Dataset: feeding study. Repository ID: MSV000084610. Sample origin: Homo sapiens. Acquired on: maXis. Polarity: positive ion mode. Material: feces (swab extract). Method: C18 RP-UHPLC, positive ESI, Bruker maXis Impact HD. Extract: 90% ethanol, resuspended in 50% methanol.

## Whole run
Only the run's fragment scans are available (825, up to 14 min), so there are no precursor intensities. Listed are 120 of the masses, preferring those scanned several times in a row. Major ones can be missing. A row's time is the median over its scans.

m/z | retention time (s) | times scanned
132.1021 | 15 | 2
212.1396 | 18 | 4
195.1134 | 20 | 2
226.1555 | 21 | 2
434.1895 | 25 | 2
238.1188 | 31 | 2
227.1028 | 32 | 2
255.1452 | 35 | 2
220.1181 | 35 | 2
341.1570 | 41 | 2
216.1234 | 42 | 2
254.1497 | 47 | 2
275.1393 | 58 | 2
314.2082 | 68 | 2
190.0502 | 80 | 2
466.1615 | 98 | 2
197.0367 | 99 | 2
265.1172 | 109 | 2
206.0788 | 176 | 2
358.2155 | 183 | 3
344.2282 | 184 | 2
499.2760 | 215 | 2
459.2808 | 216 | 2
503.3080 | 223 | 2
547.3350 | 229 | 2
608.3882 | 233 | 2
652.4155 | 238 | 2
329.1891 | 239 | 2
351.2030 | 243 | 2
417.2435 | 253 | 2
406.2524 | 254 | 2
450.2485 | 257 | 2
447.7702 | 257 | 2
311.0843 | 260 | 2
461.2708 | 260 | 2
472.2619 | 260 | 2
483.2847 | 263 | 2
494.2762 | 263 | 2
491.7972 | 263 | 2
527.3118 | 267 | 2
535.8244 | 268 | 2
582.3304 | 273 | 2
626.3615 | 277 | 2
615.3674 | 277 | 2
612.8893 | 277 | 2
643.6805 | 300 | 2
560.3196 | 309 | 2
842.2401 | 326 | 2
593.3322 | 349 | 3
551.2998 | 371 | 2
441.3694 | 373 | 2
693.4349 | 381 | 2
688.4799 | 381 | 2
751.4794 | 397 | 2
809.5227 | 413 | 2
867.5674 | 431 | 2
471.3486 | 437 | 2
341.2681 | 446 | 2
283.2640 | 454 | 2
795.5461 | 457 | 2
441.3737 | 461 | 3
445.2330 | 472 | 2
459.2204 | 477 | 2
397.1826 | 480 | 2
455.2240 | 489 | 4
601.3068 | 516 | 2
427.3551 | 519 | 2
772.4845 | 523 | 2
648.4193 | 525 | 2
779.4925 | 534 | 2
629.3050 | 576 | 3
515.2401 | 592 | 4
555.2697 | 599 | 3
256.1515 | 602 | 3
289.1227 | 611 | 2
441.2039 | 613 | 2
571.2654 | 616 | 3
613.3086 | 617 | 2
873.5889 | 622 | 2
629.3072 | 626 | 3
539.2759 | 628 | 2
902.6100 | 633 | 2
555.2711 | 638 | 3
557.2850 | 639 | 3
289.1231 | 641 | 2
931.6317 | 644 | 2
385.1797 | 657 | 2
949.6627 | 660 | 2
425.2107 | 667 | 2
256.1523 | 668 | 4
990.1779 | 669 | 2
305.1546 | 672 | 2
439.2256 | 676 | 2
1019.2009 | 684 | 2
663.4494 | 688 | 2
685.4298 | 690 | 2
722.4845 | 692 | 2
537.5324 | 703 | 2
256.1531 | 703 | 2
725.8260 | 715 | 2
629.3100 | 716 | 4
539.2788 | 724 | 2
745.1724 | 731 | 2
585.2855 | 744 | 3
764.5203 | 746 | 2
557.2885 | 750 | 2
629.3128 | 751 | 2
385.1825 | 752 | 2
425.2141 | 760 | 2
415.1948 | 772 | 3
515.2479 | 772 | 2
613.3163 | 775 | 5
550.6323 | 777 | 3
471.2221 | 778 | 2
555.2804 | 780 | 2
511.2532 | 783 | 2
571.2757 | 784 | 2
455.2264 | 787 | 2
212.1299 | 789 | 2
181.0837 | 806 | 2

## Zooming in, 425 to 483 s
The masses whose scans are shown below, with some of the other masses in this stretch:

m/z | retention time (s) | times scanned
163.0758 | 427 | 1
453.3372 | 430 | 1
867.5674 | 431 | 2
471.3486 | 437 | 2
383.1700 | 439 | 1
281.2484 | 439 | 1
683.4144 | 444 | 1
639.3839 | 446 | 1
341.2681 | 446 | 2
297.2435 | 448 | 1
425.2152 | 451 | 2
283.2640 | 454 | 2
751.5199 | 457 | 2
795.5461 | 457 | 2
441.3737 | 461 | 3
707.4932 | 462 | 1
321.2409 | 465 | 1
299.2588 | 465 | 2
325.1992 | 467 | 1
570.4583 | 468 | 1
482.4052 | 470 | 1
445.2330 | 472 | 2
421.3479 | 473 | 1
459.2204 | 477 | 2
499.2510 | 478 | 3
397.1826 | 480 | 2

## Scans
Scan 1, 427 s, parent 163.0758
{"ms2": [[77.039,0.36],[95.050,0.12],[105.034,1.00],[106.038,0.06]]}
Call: The ion is C10H11O2+. Confidence 1.00.
Annotated peaks: 77.039 C6H5+ (loss of C4H6O2); 95.050 C6H7O+ (loss of C4H4O); 105.034 C7H5O+ (loss of C3H6O)

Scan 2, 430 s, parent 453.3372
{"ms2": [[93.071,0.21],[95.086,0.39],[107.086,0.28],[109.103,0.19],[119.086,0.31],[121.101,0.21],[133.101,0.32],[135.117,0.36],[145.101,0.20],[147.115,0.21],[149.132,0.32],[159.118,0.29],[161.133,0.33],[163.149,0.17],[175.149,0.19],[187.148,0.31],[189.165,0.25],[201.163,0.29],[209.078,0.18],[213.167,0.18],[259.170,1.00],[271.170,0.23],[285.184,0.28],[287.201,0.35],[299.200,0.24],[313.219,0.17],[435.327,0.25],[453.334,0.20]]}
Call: The ion is C30H45O3+. Confidence 1.00.
Annotated peaks: 93.071 C7H9+; 95.086 C7H11+; 107.086 C8H11+; 109.103 C8H13+; 119.086 C9H11+; 121.101 C9H13+; 133.101 C10H13+; 135.117 C10H15+; 145.101 C11H13+; 149.132 C11H17+; 159.118 C12H15+; 161.133 C12H17+; 163.149 C12H19+; 175.149 C13H19+; 187.148 C14H19+; 189.165 C14H21+; 201.163 C15H21+; 259.170 C17H23O2+; 271.170 C18H23O2+; 285.184 C19H25O2+; 287.201 C19H27O2+; 299.200 C20H27O2+; 313.219 C21H29O2+; 435.327 C30H43O2+ (loss of H2O); 453.334 precursor

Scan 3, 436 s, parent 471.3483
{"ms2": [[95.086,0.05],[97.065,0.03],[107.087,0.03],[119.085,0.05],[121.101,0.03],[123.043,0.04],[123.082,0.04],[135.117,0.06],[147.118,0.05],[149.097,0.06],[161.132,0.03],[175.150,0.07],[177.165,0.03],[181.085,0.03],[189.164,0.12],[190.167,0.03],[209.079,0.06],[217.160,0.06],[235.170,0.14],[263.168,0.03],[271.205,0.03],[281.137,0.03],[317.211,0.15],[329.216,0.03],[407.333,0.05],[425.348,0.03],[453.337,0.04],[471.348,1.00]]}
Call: C30H46O4, [M+H]+: enoxolone or an isomer (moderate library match). CC1(C(=O)O)CCC2(C)CCC3(C)C(=CC(=O)C4C5(C)CCC(O)C(C)(C)C5CCC43C)C2C1 The isomer CC1(C(=O)O)CCC2(C)CCC3(C)C(=C2C1)CC(=O)C1C2(C)CCC(O)C(C)(C)C2CCC13C fits about as well.
Annotated peaks: 95.086 C7H11+; 107.087 C8H11+; 119.085 C9H11+; 121.101 C9H13+; 135.117 C10H15+; 147.118 C11H15+; 149.097 C10H13O+; 161.132 C12H17+; 175.150 C13H19+; 177.165 C13H21+; 189.164 C14H21+; 217.160 C15H21O+; 235.170 C15H23O2+; 271.205 C19H27O+; 317.211 C20H29O3+; 407.333 C29H43O+ (loss of CH2O2 + H2O); 453.337 C30H45O3+ (loss of H2O); 471.348 precursor

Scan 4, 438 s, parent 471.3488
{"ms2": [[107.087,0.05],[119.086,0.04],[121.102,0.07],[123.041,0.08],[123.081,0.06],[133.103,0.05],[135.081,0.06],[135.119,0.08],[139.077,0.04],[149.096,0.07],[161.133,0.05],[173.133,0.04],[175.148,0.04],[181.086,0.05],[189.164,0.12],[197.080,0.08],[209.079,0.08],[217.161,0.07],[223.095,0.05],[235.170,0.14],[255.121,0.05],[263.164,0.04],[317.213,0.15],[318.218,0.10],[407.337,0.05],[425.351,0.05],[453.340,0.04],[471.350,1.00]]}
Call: Tentatively enoxolone, CC1(C(=O)O)CCC2(C)CCC3(C)C(=CC(=O)C4C5(C)CCC(O)C(C)(C)C5CCC43C)C2C1 (C30H46O4, [M+H]+). Confidence 0.64.
Ranked candidates for C30H46O4 [M+H]+: enoxolone, CC1(C(=O)O)CCC2(C)CCC3(C)C(=CC(=O)C4C5(C)CCC(O)C(C)(C)C5CCC43C)C2C1: 0.64; Obtusilin, CC1CCC2(C(=O)O)CCC3(C)C(=CC(=O)C4C5(C)CCC(O)C(C)(C)C5CCC43C)C2C1C: 0.07; CC1(C(=O)O)CCC2(C)CCC3(C)C(C(=O)C=C4C5(C)CCC(O)C(C)(C)C5CCC43C)C2C1: 0.06; CC1(C)CCC2(C(=O)O)CCC3(C)C(C(=O)C=C4C5(C)CCC(O)C(C)(C)C5CCC43C)C2C1: 0.05; CC1(OC=O)CCC2(C)CCC3(C)C(=CC(=O)C4C5(C)CCC(O)C(C)(C)C5CCC43C)C2C1: 0.04; not listed: 0.14
Annotated peaks: 107.087 C8H11+; 119.086 C9H11+; 121.102 C9H13+; 123.081 C8H11O+; 133.103 C10H13+; 135.081 C9H11O+; 149.096 C10H13O+; 161.133 C12H17+; 173.133 C13H17+; 175.148 C13H19+; 181.086 C10H13O3+; 189.164 C14H21+; 197.080 C10H13O4+; 217.161 C15H21O+; 223.095 C12H15O4+; 235.170 C15H23O2+; 263.164 C16H23O3+; 317.213 C20H29O3+; 453.340 C30H45O3+ (loss of H2O); 471.350 precursor

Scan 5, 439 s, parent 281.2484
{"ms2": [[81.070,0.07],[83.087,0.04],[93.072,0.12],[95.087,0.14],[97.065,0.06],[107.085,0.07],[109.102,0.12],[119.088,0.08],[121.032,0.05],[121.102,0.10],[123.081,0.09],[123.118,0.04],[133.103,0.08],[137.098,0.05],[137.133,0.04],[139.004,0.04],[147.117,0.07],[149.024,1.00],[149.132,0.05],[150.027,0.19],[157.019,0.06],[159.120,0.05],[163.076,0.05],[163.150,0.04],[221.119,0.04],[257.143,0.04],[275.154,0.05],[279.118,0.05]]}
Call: Ion formula probably C18H33O2+. Much of the strong signal is not assigned to this ion.

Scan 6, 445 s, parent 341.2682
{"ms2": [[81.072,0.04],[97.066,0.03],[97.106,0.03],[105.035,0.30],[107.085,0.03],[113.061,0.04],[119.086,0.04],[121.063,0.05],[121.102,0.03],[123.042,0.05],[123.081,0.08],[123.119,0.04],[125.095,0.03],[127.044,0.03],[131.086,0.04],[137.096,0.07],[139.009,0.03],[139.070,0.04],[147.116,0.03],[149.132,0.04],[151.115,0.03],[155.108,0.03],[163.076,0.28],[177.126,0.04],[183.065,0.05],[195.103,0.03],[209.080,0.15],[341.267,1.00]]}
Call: Ion formula probably C20H37O4+. This scan alone may not settle the call. Confidence 0.73.
Annotated peaks: 97.066 C6H9O+; 105.035 C7H5O+; 107.085 C8H11+; 113.061 C6H9O2+; 119.086 C9H11+; 121.063 C8H9O+; 121.102 C9H13+; 123.081 C8H11O+; 125.095 C8H13O+; 131.086 C10H11+; 137.096 C9H13O+; 147.116 C11H15+; 149.132 C11H17+; 155.108 C9H15O2+; 163.076 C10H11O2+; 177.126 C12H17O+; 341.267 precursor

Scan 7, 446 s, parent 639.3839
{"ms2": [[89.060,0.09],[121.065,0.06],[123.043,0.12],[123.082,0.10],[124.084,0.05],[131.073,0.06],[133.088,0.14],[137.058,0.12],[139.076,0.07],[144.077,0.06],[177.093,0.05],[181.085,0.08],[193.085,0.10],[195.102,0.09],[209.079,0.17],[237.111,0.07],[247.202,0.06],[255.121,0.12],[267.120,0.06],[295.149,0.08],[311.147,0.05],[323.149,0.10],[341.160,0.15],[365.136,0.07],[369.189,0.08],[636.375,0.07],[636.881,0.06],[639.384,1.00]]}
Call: Low-mass fragments fit 123.082 C8H11O+, 89.060 C4H9O2+. Candidate ion formulas, none certain: C36H56NaO8+, score 0.11. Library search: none.

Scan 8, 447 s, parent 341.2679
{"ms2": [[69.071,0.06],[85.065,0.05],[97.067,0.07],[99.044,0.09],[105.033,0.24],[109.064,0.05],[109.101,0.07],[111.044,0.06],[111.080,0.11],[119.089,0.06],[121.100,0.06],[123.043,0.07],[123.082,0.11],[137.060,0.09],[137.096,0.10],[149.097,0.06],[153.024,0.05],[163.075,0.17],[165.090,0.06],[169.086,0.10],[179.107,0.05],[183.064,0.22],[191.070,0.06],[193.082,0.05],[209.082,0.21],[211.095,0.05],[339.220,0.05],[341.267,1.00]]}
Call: Ion formula probably C20H37O4+. This scan alone may not settle the call. Confidence 0.74.
Annotated peaks: 69.071 C5H9+; 85.065 C5H9O+; 99.044 C5H7O2+; 105.033 C7H5O+; 109.064 C7H9O+; 109.101 C8H13+; 111.044 C6H7O2+; 111.080 C7H11O+; 121.100 C9H13+; 123.043 C7H7O2+; 123.082 C8H11O+; 137.060 C8H9O2+; 137.096 C9H13O+; 149.097 C10H13O+; 163.075 C10H11O2+; 165.090 C10H13O2+; 169.086 C9H13O3+; 179.107 C11H15O2+; 341.267 precursor

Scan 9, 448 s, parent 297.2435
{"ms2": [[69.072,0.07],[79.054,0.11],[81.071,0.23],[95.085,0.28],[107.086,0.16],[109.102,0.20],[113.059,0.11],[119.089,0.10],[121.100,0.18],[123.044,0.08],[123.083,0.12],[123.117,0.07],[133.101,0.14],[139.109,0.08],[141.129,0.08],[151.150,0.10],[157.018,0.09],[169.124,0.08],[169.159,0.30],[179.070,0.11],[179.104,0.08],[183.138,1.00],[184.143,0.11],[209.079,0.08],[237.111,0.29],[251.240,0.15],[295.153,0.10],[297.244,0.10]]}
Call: Ion formula probably C18H33O3+. Confidence 0.80.
Annotated peaks: 79.054 C6H7+; 81.071 C6H9+; 95.085 C7H11+; 107.086 C8H11+; 109.102 C8H13+; 113.059 C6H9O2+; 121.100 C9H13+; 123.044 C7H7O2+; 123.117 C9H15+; 133.101 C10H13+; 141.129 C9H17O+; 151.150 C11H19+; 169.159 C11H21O+; 183.138 C11H19O2+; 251.240 C17H31O+ (loss of CH2O2); 297.244 precursor

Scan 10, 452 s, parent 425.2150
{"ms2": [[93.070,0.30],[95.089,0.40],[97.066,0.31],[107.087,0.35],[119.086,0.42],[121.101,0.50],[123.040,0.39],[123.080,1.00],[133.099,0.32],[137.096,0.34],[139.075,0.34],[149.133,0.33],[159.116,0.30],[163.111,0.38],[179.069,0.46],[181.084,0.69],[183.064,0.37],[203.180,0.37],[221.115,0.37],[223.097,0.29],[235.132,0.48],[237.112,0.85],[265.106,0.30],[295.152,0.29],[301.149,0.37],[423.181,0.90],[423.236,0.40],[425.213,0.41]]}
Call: Ion C20H34NaO8+, likely [M+Na]+ of C20H34O8; structure open. This scan alone may not settle the call. Confidence 0.80.
Annotated peaks: 93.070 C7H9+; 97.066 C6H9O+; 107.087 C8H11+; 119.086 C9H11+; 121.101 C9H13+; 123.040 C5H8NaO2+; 123.080 C8H11O+; 137.096 C9H13O+; 139.075 C8H11O2+; 149.133 C11H17+; 159.116 C12H15+; 181.084 C8H14NaO3+; 203.180 C15H23+; 221.115 C11H18NaO3+; 223.097 C12H15O4+; 265.106 C12H18NaO5+; 425.213 precursor

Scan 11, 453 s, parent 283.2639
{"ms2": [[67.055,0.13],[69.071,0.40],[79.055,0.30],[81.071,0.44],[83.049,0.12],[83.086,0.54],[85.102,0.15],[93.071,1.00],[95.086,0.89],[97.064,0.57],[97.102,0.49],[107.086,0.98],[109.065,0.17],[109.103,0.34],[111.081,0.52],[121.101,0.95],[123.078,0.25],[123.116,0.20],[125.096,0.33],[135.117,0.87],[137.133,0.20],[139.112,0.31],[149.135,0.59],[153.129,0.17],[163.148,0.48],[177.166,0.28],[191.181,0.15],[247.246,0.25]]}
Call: Ion C18H35O2+, likely [M+H]+ of C18H34O2; structure open. Confidence 0.84.
Annotated peaks: 67.055 C5H7+; 69.071 C5H9+; 79.055 C6H7+; 81.071 C6H9+; 83.049 C5H7O+; 83.086 C6H11+; 85.102 C6H13+; 93.071 C7H9+; 95.086 C7H11+; 97.064 C6H9O+; 97.102 C7H13+; 107.086 C8H11+; 109.065 C7H9O+; 109.103 C8H13+; 111.081 C7H11O+; 121.101 C9H13+; 123.116 C9H15+; 125.096 C8H13O+; 135.117 C10H15+; 137.133 C10H17+; 139.112 C9H15O+; 153.129 C10H17O+

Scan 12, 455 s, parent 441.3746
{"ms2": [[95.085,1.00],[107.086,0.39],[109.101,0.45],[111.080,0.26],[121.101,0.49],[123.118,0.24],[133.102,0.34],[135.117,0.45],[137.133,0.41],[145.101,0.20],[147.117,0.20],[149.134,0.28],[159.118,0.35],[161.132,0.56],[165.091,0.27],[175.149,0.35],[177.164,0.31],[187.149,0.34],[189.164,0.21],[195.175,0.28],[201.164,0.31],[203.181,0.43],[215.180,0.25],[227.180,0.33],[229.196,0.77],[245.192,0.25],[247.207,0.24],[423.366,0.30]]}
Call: The ion is C30H49O2+. This scan alone may not settle the call. Confidence 0.97.
Annotated peaks: 95.085 C7H11+; 107.086 C8H11+; 109.101 C8H13+; 111.080 C7H11O+; 121.101 C9H13+; 123.118 C9H15+; 133.102 C10H13+; 135.117 C10H15+; 137.133 C10H17+; 145.101 C11H13+; 147.117 C11H15+; 149.134 C11H17+; 159.118 C12H15+; 161.132 C12H17+; 165.091 C10H13O2+; 175.149 C13H19+; 177.164 C13H21+; 187.149 C14H19+; 189.164 C14H21+; 195.175 C13H23O+; 201.164 C15H21+; 203.181 C15H23+; 215.180 C16H23+; 227.180 C17H23+; 229.196 C17H25+; 245.192 C17H25O+; 247.207 C17H27O+; 423.366 C30H47O+ (loss of H2O)

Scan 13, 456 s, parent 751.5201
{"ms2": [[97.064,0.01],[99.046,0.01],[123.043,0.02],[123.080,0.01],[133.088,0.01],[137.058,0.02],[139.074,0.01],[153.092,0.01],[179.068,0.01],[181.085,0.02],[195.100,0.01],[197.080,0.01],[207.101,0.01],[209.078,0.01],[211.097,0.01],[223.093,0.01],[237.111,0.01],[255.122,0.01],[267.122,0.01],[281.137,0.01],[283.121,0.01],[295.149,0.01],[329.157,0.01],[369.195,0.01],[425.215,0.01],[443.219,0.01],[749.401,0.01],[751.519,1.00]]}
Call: Ion formula probably C37H76NaO13+. Another ion of the same compound would help confirm this. Confidence 0.60.
Annotated peaks: 97.064 C6H9O+; 153.092 C9H13O2+; 211.097 C11H15O4+; 369.195 C19H29O7+; 751.519 precursor

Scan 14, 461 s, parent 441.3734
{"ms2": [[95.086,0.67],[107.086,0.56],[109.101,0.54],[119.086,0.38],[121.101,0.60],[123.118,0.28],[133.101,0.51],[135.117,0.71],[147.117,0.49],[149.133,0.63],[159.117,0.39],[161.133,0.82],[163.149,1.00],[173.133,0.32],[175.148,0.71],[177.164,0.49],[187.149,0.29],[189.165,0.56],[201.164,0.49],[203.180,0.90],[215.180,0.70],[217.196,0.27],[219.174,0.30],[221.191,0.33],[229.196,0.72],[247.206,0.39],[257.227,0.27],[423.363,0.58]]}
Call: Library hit: Soyaspongenol C; C30H48O2; [M+H]+; CC1(C)C=CC2(C)CCC3(C)C(=CCC4C5(C)CCC(O)C(C)(CO)C5CCC43C)C2C1. Class: Lipids and lipid-like molecules > Prenol lipids.
Annotated peaks: 95.086 C7H11+; 107.086 C8H11+; 109.101 C8H13+; 119.086 C9H11+; 121.101 C9H13+; 123.118 C9H15+; 133.101 C10H13+; 135.117 C10H15+; 147.117 C11H15+; 149.133 C11H17+; 159.117 C12H15+; 161.133 C12H17+; 163.149 C12H19+; 173.133 C13H17+; 175.148 C13H19+; 177.164 C13H21+; 187.149 C14H19+; 189.165 C14H21+; 201.164 C15H21+; 203.180 C15H23+; 215.180 C16H23+; 217.196 C16H25+; 219.174 C15H23O+; 221.191 C15H25O+; 229.196 C17H25+; 247.206 C17H27O+; 257.227 C19H29+; 423.363 C30H47O+ (loss of H2O)

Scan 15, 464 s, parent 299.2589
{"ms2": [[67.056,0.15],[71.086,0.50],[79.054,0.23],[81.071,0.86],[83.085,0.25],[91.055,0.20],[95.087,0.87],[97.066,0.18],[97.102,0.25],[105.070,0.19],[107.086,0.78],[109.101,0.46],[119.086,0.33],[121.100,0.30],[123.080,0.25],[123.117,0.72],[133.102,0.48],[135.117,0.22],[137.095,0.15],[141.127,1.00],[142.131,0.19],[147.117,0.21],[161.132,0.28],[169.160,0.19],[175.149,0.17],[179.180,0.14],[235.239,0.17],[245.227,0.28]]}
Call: Tentatively 10-Oxooctadecanoic acid, CCCCCCCCC(=O)CCCCCCCCC(=O)O (C18H34O3, [M+H]+). Confidence 0.65. Likely class: Fatty Acyls.
Ranked candidates for C18H34O3 [M+H]+: 10-Oxooctadecanoic acid, CCCCCCCCC(=O)CCCCCCCCC(=O)O: 0.65; not listed: 0.35
Annotated peaks: 67.056 C5H7+; 71.086 C5H11+; 79.054 C6H7+; 81.071 C6H9+; 83.085 C6H11+; 91.055 C7H7+; 95.087 C7H11+; 97.066 C6H9O+; 97.102 C7H13+; 105.070 C8H9+; 107.086 C8H11+; 109.101 C8H13+; 119.086 C9H11+; 121.100 C9H13+; 123.080 C8H11O+; 123.117 C9H15+; 133.102 C10H13+; 135.117 C10H15+; 137.095 C9H13O+; 141.127 C9H17O+; 147.117 C11H15+; 161.132 C12H17+; 169.160 C11H21O+; 179.180 C13H23+; 245.227 C18H29+ (loss of 3 H2O)

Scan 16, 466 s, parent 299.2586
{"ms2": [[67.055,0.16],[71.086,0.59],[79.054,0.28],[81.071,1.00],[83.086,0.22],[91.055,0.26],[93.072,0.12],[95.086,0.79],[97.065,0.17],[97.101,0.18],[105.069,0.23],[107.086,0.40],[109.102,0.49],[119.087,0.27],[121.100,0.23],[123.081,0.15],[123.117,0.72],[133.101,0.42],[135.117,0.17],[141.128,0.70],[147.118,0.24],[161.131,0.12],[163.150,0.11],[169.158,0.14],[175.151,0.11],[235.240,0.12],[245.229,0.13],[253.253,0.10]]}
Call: The ion is C18H35O3+. Confidence 1.00. Likely class: Fatty Acyls.
Annotated peaks: 67.055 C5H7+; 71.086 C5H11+; 79.054 C6H7+; 81.071 C6H9+; 83.086 C6H11+; 91.055 C7H7+; 95.086 C7H11+; 97.065 C6H9O+; 97.101 C7H13+; 105.069 C8H9+; 107.086 C8H11+; 109.102 C8H13+; 119.087 C9H11+; 121.100 C9H13+; 123.081 C8H11O+; 123.117 C9H15+; 133.101 C10H13+; 135.117 C10H15+; 141.128 C9H17O+; 147.118 C11H15+; 161.131 C12H17+; 163.150 C12H19+; 169.158 C11H21O+; 235.240 C17H31+ (loss of CH2O2 + H2O); 245.229 C18H29+ (loss of 3 H2O); 253.253 C17H33O+ (loss of CH2O2)

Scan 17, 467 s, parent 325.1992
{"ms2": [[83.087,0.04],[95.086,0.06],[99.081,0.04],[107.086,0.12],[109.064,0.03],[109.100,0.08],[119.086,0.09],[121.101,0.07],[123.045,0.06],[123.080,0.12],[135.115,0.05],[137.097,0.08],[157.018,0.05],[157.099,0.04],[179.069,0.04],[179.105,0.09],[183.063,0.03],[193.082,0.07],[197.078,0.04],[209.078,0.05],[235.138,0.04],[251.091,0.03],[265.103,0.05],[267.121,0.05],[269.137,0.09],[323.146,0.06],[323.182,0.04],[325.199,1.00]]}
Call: Ion formula probably C18H29O5+. This scan alone may not settle the call. Confidence 0.70.
Annotated peaks: 83.087 C6H11+; 95.086 C7H11+; 99.081 C6H11O+; 107.086 C8H11+; 109.064 C7H9O+; 109.100 C8H13+; 119.086 C9H11+; 121.101 C9H13+; 123.045 C7H7O2+; 123.080 C8H11O+; 137.097 C9H13O+; 179.069 C10H11O3+; 179.105 C11H15O2+; 183.063 C9H11O4+; 267.121 C14H19O5+ (loss of C4H10); 269.137 C14H21O5+ (loss of C4H8); 325.199 precursor

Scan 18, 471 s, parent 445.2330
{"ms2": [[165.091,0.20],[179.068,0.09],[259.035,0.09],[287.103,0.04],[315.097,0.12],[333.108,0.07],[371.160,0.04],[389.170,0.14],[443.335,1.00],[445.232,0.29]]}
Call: Ion C20H39NaO7P+, likely [M+Na]+ of C20H39O7P; structure open. Much of the strong signal is not assigned to this ion.

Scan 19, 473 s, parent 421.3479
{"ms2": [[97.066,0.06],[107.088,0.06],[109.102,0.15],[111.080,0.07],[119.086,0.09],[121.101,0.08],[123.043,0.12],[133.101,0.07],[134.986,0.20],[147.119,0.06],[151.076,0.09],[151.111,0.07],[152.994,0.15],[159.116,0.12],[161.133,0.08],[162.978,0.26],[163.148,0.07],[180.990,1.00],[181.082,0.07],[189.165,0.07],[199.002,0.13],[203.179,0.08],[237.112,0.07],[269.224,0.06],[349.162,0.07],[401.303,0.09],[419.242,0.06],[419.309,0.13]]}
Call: Low-mass fragments fit 109.102 C8H13+. Formula: undetermined. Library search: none.

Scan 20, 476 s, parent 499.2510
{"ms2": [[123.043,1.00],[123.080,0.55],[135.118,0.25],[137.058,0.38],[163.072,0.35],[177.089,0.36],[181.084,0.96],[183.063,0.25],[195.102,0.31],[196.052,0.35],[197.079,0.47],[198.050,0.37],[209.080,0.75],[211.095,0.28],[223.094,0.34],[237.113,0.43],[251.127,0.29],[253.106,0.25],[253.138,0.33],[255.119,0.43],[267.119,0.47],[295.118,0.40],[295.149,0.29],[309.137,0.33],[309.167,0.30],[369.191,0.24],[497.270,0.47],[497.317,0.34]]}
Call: Low-mass fragments fit 135.118 C10H15+. Formula: undetermined. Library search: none.

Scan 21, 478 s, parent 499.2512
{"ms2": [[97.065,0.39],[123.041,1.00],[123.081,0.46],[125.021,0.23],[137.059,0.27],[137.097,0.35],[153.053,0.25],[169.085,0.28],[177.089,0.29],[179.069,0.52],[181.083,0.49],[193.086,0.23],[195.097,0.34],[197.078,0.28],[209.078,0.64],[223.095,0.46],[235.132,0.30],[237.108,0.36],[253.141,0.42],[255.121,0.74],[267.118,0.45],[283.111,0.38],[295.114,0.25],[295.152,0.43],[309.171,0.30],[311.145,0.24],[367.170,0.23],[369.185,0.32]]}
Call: Formula: undetermined. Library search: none.

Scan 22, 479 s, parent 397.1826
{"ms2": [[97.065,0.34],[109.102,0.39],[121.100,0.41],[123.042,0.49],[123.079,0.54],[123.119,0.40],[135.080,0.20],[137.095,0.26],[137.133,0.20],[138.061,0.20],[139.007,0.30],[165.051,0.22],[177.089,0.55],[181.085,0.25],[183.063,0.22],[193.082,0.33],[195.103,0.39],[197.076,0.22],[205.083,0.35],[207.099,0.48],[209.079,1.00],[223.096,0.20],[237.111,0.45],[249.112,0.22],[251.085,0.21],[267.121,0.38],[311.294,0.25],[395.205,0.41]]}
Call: Low-mass fragments fit 109.102 C8H13+. Candidate ion formulas, none certain: C18H30NaO8+, score 0.12. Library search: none.

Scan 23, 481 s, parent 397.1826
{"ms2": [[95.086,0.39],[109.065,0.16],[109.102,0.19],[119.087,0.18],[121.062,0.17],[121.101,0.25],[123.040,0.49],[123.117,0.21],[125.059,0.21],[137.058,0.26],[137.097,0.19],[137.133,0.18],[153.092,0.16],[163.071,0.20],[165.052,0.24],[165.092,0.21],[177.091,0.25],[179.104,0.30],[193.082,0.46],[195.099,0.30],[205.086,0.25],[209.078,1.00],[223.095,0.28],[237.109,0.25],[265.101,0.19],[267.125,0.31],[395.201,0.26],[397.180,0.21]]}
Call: Low-mass fragments fit 137.133 C10H17+, 109.102 C8H13+, 95.086 C7H11+. Formula: undetermined. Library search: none.

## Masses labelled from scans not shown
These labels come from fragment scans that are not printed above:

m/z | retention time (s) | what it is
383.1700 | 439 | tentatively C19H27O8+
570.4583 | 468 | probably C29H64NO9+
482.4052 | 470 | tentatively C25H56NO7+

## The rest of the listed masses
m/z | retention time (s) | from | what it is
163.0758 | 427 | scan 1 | C10H11O2+
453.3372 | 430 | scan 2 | C30H45O3+
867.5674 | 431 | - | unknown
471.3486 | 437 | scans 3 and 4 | tentatively enoxolone or an isomer, C30H46O4 [M+H]+
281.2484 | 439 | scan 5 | tentatively C18H33O2+ (the spectrum may be mixed)
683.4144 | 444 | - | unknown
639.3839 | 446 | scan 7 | unknown
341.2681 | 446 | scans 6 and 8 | tentatively C20H37O4+
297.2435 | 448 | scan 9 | tentatively C18H33O3+
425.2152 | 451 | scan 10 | probably C20H34O8 [M+Na]+
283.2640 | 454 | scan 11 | probably C18H34O2 [M+H]+
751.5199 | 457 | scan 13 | tentatively C37H76NaO13+
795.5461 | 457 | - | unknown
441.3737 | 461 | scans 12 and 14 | putatively Soyaspongenol C, C30H48O2 [M+H]+
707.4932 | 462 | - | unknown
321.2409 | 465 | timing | probably [M+Na]+ of the molecule that gives 299.2588 (tentatively 10-Oxooctadecanoic acid)
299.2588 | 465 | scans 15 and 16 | tentatively 10-Oxooctadecanoic acid, C18H34O3 [M+H]+
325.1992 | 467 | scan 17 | tentatively C18H29O5+
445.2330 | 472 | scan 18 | probably C20H39O7P [M+Na]+ (the spectrum may be mixed)
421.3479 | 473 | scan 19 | unknown
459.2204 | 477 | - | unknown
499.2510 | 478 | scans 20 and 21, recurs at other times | unknown (perhaps background, or a peak's tail)
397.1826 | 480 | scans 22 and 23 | unknown

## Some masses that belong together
- At 465 s, 2 masses probably come from one molecule, tentatively 10-Oxooctadecanoic acid (C18H34O3): 299.2588 [M+H]+ and 321.2409 [M+Na]+.